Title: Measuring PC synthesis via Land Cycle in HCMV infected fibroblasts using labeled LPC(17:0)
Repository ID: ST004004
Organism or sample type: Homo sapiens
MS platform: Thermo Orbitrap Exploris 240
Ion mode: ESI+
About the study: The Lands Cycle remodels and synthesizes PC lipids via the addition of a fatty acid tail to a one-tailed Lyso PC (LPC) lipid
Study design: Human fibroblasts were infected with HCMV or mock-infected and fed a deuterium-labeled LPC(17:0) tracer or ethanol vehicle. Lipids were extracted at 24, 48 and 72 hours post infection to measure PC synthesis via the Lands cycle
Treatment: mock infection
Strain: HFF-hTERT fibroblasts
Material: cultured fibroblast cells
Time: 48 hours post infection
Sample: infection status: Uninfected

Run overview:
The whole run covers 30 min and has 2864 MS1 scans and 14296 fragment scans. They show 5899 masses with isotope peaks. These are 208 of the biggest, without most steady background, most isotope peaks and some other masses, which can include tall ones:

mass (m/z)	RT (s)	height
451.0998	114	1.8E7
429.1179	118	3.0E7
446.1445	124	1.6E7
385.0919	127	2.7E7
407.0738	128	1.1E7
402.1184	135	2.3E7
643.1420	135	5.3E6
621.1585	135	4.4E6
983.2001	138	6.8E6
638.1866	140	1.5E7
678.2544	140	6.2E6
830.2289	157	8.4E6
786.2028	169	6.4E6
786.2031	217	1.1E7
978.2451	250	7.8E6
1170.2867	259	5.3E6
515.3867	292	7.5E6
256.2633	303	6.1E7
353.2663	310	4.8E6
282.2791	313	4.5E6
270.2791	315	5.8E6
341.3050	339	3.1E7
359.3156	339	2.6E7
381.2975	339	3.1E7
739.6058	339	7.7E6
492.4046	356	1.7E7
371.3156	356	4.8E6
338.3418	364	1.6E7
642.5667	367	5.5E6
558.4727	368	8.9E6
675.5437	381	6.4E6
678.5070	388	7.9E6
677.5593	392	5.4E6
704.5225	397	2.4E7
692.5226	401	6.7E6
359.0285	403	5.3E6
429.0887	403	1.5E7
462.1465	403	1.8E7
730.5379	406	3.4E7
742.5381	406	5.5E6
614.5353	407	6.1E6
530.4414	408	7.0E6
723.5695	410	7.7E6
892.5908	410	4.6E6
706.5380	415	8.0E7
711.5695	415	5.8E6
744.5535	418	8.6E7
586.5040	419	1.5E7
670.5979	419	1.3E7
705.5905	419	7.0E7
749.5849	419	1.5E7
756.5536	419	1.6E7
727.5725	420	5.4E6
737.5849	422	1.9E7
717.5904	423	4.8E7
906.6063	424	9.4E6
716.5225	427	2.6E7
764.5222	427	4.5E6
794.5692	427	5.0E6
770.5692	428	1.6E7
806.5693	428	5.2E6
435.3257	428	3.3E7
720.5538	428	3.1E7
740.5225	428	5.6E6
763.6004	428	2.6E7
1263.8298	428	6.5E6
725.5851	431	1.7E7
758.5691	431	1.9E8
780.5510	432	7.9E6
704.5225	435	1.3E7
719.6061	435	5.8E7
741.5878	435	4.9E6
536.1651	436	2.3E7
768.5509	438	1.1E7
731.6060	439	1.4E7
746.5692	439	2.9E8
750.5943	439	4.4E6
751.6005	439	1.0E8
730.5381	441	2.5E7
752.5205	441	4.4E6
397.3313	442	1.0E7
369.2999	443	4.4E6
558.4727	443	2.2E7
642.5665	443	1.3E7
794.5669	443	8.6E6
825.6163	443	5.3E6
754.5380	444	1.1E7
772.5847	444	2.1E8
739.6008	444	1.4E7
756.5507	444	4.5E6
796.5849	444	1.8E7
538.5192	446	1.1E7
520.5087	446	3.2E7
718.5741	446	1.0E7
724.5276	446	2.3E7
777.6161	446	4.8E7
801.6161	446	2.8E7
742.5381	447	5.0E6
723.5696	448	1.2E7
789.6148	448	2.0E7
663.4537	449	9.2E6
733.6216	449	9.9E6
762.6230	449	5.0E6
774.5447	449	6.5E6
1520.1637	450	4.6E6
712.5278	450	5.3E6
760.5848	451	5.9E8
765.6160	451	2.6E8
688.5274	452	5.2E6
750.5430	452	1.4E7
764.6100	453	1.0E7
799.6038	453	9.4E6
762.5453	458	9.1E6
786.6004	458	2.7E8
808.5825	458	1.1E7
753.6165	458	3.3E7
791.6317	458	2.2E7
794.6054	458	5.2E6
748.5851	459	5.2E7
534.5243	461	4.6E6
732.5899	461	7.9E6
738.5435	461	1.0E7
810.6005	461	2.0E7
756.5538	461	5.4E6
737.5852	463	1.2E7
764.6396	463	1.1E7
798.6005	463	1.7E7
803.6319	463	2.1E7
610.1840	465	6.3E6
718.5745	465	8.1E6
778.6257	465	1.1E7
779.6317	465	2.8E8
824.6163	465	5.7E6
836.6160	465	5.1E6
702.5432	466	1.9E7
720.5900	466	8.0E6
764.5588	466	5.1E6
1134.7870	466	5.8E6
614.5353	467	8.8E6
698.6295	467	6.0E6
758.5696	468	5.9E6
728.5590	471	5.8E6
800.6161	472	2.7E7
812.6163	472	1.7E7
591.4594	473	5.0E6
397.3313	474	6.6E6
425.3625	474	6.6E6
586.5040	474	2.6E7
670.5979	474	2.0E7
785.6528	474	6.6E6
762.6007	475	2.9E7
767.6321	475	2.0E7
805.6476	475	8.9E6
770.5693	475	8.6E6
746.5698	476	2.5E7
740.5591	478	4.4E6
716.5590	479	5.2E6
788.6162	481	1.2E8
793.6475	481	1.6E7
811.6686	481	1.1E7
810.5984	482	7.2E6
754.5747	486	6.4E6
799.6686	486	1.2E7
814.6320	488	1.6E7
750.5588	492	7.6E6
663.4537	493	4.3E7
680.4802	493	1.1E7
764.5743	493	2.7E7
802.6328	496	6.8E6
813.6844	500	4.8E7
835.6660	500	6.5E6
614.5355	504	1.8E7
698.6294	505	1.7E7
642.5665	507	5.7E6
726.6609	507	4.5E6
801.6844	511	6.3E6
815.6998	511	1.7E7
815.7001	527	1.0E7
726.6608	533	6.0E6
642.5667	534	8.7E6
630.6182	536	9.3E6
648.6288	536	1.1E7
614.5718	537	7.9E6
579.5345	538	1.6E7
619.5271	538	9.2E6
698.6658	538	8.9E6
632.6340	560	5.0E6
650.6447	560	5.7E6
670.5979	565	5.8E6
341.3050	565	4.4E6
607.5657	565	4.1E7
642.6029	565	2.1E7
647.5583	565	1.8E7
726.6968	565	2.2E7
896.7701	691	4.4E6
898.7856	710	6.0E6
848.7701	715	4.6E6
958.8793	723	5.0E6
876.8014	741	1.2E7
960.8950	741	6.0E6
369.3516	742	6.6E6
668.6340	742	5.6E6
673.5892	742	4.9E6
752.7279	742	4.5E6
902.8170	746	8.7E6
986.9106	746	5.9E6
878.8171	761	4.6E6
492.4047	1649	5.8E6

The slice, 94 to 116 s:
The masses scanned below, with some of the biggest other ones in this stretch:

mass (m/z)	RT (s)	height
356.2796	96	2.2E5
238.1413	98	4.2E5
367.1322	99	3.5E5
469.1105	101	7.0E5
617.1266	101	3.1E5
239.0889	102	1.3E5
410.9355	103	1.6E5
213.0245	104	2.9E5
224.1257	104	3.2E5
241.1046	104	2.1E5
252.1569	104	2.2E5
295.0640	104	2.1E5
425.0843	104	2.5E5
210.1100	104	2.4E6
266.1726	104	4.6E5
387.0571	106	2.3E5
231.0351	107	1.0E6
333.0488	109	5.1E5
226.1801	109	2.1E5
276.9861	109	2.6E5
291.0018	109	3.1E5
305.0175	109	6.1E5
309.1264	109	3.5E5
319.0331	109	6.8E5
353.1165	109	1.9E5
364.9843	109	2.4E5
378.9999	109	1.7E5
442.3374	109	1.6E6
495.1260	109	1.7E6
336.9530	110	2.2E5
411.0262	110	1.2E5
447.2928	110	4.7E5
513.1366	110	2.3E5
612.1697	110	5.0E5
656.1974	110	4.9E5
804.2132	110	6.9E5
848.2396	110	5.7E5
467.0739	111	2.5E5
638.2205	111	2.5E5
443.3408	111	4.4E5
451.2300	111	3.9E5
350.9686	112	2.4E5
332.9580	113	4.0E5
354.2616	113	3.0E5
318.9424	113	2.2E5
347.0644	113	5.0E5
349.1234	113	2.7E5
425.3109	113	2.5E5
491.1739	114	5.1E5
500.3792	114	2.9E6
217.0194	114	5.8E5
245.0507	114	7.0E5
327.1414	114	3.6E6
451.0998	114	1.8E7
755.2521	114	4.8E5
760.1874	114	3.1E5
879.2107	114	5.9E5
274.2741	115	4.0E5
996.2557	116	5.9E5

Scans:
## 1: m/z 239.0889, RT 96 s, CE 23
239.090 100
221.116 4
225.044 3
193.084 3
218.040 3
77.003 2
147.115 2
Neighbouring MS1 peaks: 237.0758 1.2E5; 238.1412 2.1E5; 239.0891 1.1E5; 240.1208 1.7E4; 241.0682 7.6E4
Tentative composition C10H16NaO5+. This ion alone may not settle the call.

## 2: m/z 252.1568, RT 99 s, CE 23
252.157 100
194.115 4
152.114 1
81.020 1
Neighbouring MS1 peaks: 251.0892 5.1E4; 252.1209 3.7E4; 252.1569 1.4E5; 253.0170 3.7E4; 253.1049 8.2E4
Tentative composition C12H23NNaO3+.
Annotated peaks: 252.157: C12H23NNaO3+ precursor; 194.115: C9H17NNaO2+; 81.020: C4H3NO+•
Candidates for C12H23NO3 [M+Na]+, with the chance of each: Icaridin, CCC(C)OC(=O)N1CCCCC1CCO 0.30; something else 0.70

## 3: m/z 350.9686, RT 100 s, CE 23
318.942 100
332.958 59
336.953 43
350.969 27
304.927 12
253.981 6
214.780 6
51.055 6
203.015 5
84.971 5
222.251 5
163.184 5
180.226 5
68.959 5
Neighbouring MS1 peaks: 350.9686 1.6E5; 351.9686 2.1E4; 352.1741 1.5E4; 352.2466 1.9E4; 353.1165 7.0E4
Likely inorganic or metal-containing ion.

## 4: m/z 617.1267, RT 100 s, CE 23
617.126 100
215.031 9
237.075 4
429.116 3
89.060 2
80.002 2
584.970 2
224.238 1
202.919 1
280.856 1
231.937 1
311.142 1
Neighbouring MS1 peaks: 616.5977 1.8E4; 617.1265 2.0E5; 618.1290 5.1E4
Composition C30H26NaO13+; not identified further. A better scan would help confirm this.
Annotated peaks: 617.126: C30H26NaO13+ precursor; 237.075: C12H13O5+; 215.031: C10H8NaO4+; 89.060: C4H9O2+
Candidates for C30H26O13 [M+Na]+, with the chance of each: Tiliroside, O=C(C=Cc1ccc(O)cc1)OCC1OC(Oc2c(-c3ccc(O)cc3)oc3cc(O)cc(O)c3c2=O)C(O)C(O)C1O 0.17; something else 0.83

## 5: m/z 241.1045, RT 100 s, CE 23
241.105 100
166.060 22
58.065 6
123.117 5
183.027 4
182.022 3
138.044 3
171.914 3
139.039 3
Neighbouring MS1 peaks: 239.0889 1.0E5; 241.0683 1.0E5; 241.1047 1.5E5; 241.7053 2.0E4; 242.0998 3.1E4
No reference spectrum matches. No formula scored well.

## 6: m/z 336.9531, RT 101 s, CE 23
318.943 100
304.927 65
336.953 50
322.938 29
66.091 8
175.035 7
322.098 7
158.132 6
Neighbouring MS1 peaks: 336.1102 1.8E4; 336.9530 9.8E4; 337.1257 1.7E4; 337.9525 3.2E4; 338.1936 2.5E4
Likely inorganic or metal-containing ion.

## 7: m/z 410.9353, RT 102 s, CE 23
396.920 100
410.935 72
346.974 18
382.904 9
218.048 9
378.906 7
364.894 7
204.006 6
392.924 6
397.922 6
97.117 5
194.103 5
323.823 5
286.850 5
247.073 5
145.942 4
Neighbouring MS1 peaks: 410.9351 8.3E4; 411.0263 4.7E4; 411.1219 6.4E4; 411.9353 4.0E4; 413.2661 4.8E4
Likely inorganic or metal-containing ion. The spectrum may be mixed.

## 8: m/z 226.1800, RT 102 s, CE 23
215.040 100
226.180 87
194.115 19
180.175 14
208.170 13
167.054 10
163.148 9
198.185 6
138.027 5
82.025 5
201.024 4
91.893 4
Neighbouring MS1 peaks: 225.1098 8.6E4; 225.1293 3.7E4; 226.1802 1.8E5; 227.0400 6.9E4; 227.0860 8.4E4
Tentative composition C13H24NO2+. A better scan would help confirm this.

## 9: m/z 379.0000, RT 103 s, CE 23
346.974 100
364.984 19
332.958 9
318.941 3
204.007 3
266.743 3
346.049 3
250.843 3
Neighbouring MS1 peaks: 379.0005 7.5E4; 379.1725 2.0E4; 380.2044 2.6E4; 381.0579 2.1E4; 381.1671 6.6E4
Likely inorganic or metal-containing ion.

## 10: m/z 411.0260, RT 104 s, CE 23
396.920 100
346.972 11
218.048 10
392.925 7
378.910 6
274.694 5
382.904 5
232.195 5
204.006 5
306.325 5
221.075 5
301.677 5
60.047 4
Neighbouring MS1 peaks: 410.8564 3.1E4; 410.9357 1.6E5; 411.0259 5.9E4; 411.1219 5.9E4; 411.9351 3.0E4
Likely inorganic or metal-containing ion. The spectrum may be mixed.

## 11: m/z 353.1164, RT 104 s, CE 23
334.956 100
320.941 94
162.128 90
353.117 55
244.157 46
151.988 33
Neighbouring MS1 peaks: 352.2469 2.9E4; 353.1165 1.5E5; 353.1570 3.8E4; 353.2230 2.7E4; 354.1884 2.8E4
Composition C16H21N2O5S+; not identified further. This ion alone may not settle the call.

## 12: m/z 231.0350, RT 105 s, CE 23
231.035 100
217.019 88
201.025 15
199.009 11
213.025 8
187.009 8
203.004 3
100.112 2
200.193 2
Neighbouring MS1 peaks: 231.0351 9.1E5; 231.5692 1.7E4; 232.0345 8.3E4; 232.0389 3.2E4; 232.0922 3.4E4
Likely metal adduct ion.

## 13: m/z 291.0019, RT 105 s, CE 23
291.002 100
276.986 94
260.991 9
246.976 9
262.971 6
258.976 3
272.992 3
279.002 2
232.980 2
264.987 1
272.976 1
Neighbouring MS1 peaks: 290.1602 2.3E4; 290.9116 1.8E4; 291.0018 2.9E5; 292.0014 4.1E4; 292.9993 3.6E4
Likely inorganic or metal-containing ion.

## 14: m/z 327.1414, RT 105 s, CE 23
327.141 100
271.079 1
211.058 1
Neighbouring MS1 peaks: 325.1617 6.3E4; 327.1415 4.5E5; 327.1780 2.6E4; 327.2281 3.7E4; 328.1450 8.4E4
Tentative composition C14H24NaO7+.
Annotated peaks: 327.141: C14H24NaO7+ precursor; 271.079: C10H16NaO7+; 211.058: C8H12NaO5+
Candidates for C14H24O7 [M+Na]+, with the chance of each: 5-butoxy-3-butoxycarbonyl-3-hydroxy-5-oxopentanoic acid, CCCCOC(=O)CC(O)(CC(=O)O)C(=O)OCCCC 0.08; 1,3-Dibutyl citrate, CCCCOC(=O)CC(O)(CC(=O)OCCCC)C(=O)O 0.05; something else 0.87

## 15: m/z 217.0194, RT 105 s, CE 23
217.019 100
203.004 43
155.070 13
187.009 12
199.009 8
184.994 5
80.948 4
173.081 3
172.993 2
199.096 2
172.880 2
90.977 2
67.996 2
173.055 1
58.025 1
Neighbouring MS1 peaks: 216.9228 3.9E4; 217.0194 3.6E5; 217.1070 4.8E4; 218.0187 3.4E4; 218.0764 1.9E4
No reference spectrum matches. Formula candidates: C8H10ClN2OS+ 0.79; C7H10N2O2PS+ 0.19. Top candidate: [M+H]+ of C8H9ClN2OS. Assuming C8H10ClN2OS+: fragments: 203.004 C7H8ClN2OS+, 199.009 C8H8ClN2S+, 187.009 C7H8ClN2S+, 184.994 C7H6ClN2S+, 172.993 C6H6ClN2S+. Precursor loses H2O to 199.009, CH2O to 187.009, CH4O to 184.994.

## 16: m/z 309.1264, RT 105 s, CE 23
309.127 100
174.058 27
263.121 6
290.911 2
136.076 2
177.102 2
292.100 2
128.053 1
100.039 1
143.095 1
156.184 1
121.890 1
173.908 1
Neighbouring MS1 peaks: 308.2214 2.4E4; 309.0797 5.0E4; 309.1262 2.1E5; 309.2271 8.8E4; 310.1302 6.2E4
[M+H]+ of C15H20N2O3S, probably benzylpenilloic acid, CC1(C)SC(CNC(=O)Cc2ccccc2)NC1C(=O)O. Class: Carboxylic acids and derivatives.
Annotated peaks: 309.127: C15H21N2O3S+ precursor; 292.100: C15H18NO3S+; 263.121: C14H19N2OS+; 177.102: C10H13N2O+; 174.058: C7H12NO2S+; 136.076: C8H10NO+; 128.053: C6H10NS+
Candidates for C15H20N2O3S [M+H]+, with the chance of each: benzylpenilloic acid, CC1(C)SC(CNC(=O)Cc2ccccc2)NC1C(=O)O 0.73; something else 0.27

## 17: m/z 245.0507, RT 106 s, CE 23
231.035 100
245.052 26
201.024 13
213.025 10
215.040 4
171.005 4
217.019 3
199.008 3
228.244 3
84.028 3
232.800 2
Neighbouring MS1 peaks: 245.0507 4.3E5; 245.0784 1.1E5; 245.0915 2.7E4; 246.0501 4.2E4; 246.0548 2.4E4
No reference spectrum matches. Formula candidates: C9H14N2O2PS+ 0.15.

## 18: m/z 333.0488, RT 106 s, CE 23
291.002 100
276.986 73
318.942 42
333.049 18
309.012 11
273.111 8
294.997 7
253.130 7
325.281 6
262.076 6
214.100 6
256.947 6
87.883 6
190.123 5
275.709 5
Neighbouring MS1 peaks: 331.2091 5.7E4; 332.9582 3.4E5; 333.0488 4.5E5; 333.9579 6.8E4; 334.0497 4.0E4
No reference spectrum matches. No formula scored well. Precursor loses C3H6 to 291.002, C4H8 to 276.986.

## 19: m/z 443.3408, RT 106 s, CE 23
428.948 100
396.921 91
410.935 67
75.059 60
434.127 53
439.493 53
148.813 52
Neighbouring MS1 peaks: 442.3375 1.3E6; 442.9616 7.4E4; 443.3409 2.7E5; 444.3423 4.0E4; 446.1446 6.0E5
Tentative composition C21H48NO8+. What was isolated is the M+1 isotope of that ion.

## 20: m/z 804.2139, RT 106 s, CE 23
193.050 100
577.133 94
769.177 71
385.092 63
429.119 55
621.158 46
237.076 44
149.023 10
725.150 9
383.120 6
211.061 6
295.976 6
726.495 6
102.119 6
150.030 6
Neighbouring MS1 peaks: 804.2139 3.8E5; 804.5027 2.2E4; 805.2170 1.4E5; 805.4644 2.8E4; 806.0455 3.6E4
C40H38NO17+; most likely C40H34O17 as [M+NH4]+. No structure assigned.
Annotated peaks: 769.177: C40H33O16+; 725.150: C38H29O15+; 621.158: C32H29O13+; 577.133: C30H25O12+; 429.119: C22H21O9+; 385.092: C20H17O8+; 237.076: C12H13O5+; 211.061: C10H11O5+; 193.050: C10H9O4+; 149.023: C8H5O3+
Candidates for C40H34O17 [M+NH4]+, with the chance of each: O=C(O)c1ccc(C(=O)OCCOC(=O)c2ccc(C(=O)OCCOC(=O)c3ccc(C(=O)OCCOC(=O)c4ccc(C(=O)OCCO)cc4)cc3)cc2)cc1 0.45; something else 0.55

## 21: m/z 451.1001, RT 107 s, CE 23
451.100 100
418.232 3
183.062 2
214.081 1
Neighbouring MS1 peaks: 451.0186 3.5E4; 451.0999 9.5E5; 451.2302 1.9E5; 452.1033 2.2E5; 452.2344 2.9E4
Tentative composition C22H20NaO9+. This ion alone may not settle the call.

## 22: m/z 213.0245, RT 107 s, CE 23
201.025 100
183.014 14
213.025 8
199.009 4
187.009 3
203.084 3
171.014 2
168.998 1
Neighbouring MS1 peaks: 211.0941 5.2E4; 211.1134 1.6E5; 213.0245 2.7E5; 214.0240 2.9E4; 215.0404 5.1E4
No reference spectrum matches. Formula candidates: C9H10ClN2S+ 0.63; C6H13O4S2+ 0.27. Top candidate: [M+H]+ of C9H9ClN2S.

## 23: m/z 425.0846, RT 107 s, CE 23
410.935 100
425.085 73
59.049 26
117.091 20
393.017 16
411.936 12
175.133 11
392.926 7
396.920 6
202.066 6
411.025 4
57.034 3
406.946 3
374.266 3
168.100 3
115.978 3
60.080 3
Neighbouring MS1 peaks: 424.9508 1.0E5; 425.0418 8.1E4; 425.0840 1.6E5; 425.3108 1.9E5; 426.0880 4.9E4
Likely inorganic or metal-containing ion. A better scan would help confirm this. The spectrum may be mixed.

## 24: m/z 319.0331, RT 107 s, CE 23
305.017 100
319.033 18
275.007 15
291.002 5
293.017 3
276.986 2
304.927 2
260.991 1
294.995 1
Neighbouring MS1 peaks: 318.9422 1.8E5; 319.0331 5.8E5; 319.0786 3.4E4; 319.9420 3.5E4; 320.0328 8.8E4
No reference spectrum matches. Formula candidates: C8H15O11S+ 0.86. Assuming C8H15O11S+: peaks explained: 305.017 C7H13O11S+, 291.002 C6H11O11S+, 275.007 C6H11O10S+.

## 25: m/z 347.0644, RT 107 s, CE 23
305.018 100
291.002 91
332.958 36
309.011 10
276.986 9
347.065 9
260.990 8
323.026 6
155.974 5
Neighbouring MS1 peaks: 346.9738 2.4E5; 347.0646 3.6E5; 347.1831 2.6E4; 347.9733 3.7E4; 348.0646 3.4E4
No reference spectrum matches. No formula scored well. Precursor loses C3H6 to 305.018, C4H8 to 291.002.

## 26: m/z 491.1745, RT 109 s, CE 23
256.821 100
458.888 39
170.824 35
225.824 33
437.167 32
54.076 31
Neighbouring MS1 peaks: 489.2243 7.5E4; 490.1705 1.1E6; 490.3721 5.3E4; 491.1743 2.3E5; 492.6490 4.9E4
Tentative composition C26H27N4O4S+.

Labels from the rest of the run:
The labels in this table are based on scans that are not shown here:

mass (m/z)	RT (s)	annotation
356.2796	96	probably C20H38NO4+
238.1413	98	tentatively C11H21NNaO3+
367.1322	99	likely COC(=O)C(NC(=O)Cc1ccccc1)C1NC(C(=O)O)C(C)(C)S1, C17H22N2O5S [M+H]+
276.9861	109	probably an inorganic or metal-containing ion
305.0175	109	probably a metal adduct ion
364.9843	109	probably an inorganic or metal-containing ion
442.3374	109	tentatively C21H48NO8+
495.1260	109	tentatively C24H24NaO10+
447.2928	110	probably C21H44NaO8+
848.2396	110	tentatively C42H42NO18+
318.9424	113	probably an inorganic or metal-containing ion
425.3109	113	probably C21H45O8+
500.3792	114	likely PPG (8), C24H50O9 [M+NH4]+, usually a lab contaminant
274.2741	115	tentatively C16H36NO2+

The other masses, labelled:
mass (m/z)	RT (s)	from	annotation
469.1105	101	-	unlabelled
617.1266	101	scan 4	probably C30H26NaO13+
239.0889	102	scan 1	tentatively C10H16NaO5+
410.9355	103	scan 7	probably an inorganic or metal-containing ion
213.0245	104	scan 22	unlabelled
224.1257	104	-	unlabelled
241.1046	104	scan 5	unlabelled
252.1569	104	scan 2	tentatively C12H23NNaO3+
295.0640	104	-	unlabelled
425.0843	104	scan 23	probably an inorganic or metal-containing ion
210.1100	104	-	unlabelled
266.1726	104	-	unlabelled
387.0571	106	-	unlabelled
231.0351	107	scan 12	probably a metal adduct ion
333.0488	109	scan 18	unlabelled
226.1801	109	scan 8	tentatively C13H24NO2+
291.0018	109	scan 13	probably an inorganic or metal-containing ion
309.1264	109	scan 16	likely benzylpenilloic acid, C15H20N2O3S [M+H]+
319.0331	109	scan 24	unlabelled
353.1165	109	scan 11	probably C16H21N2O5S+
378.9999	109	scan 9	probably an inorganic or metal-containing ion
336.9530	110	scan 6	probably an inorganic or metal-containing ion
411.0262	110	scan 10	probably an inorganic or metal-containing ion
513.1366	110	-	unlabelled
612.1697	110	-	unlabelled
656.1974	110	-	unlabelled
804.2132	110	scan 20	probably C40H34O17 [M+NH4]+
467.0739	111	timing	probably [M+K]+ of the molecule that gives 451.0998 (tentatively C22H20O9)
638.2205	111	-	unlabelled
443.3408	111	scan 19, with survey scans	probably an isotope peak of 442.3374
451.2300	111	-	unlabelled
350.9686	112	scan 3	probably an inorganic or metal-containing ion
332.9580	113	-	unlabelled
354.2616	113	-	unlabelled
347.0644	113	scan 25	unlabelled
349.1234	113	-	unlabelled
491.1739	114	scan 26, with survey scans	probably an isotope peak of 490.1706, and not the ion that its scan alone suggests
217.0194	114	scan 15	unlabelled
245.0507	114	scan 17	unlabelled
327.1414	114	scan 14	tentatively C14H24NaO7+
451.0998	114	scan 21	tentatively C22H20NaO9+, which with 467.0739 and 879.2107 fits [M+Na]+ of C22H20O9
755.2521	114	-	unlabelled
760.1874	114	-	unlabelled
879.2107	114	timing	probably [2M+Na]+ of the molecule that gives 451.0998 (tentatively C22H20O9)
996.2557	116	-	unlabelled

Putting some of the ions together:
- At 114 s, 3 masses probably come from one molecule, C22H20O9: 451.0998 [M+Na]+, 467.0739 [M+K]+ and 879.2107 [2M+Na]+.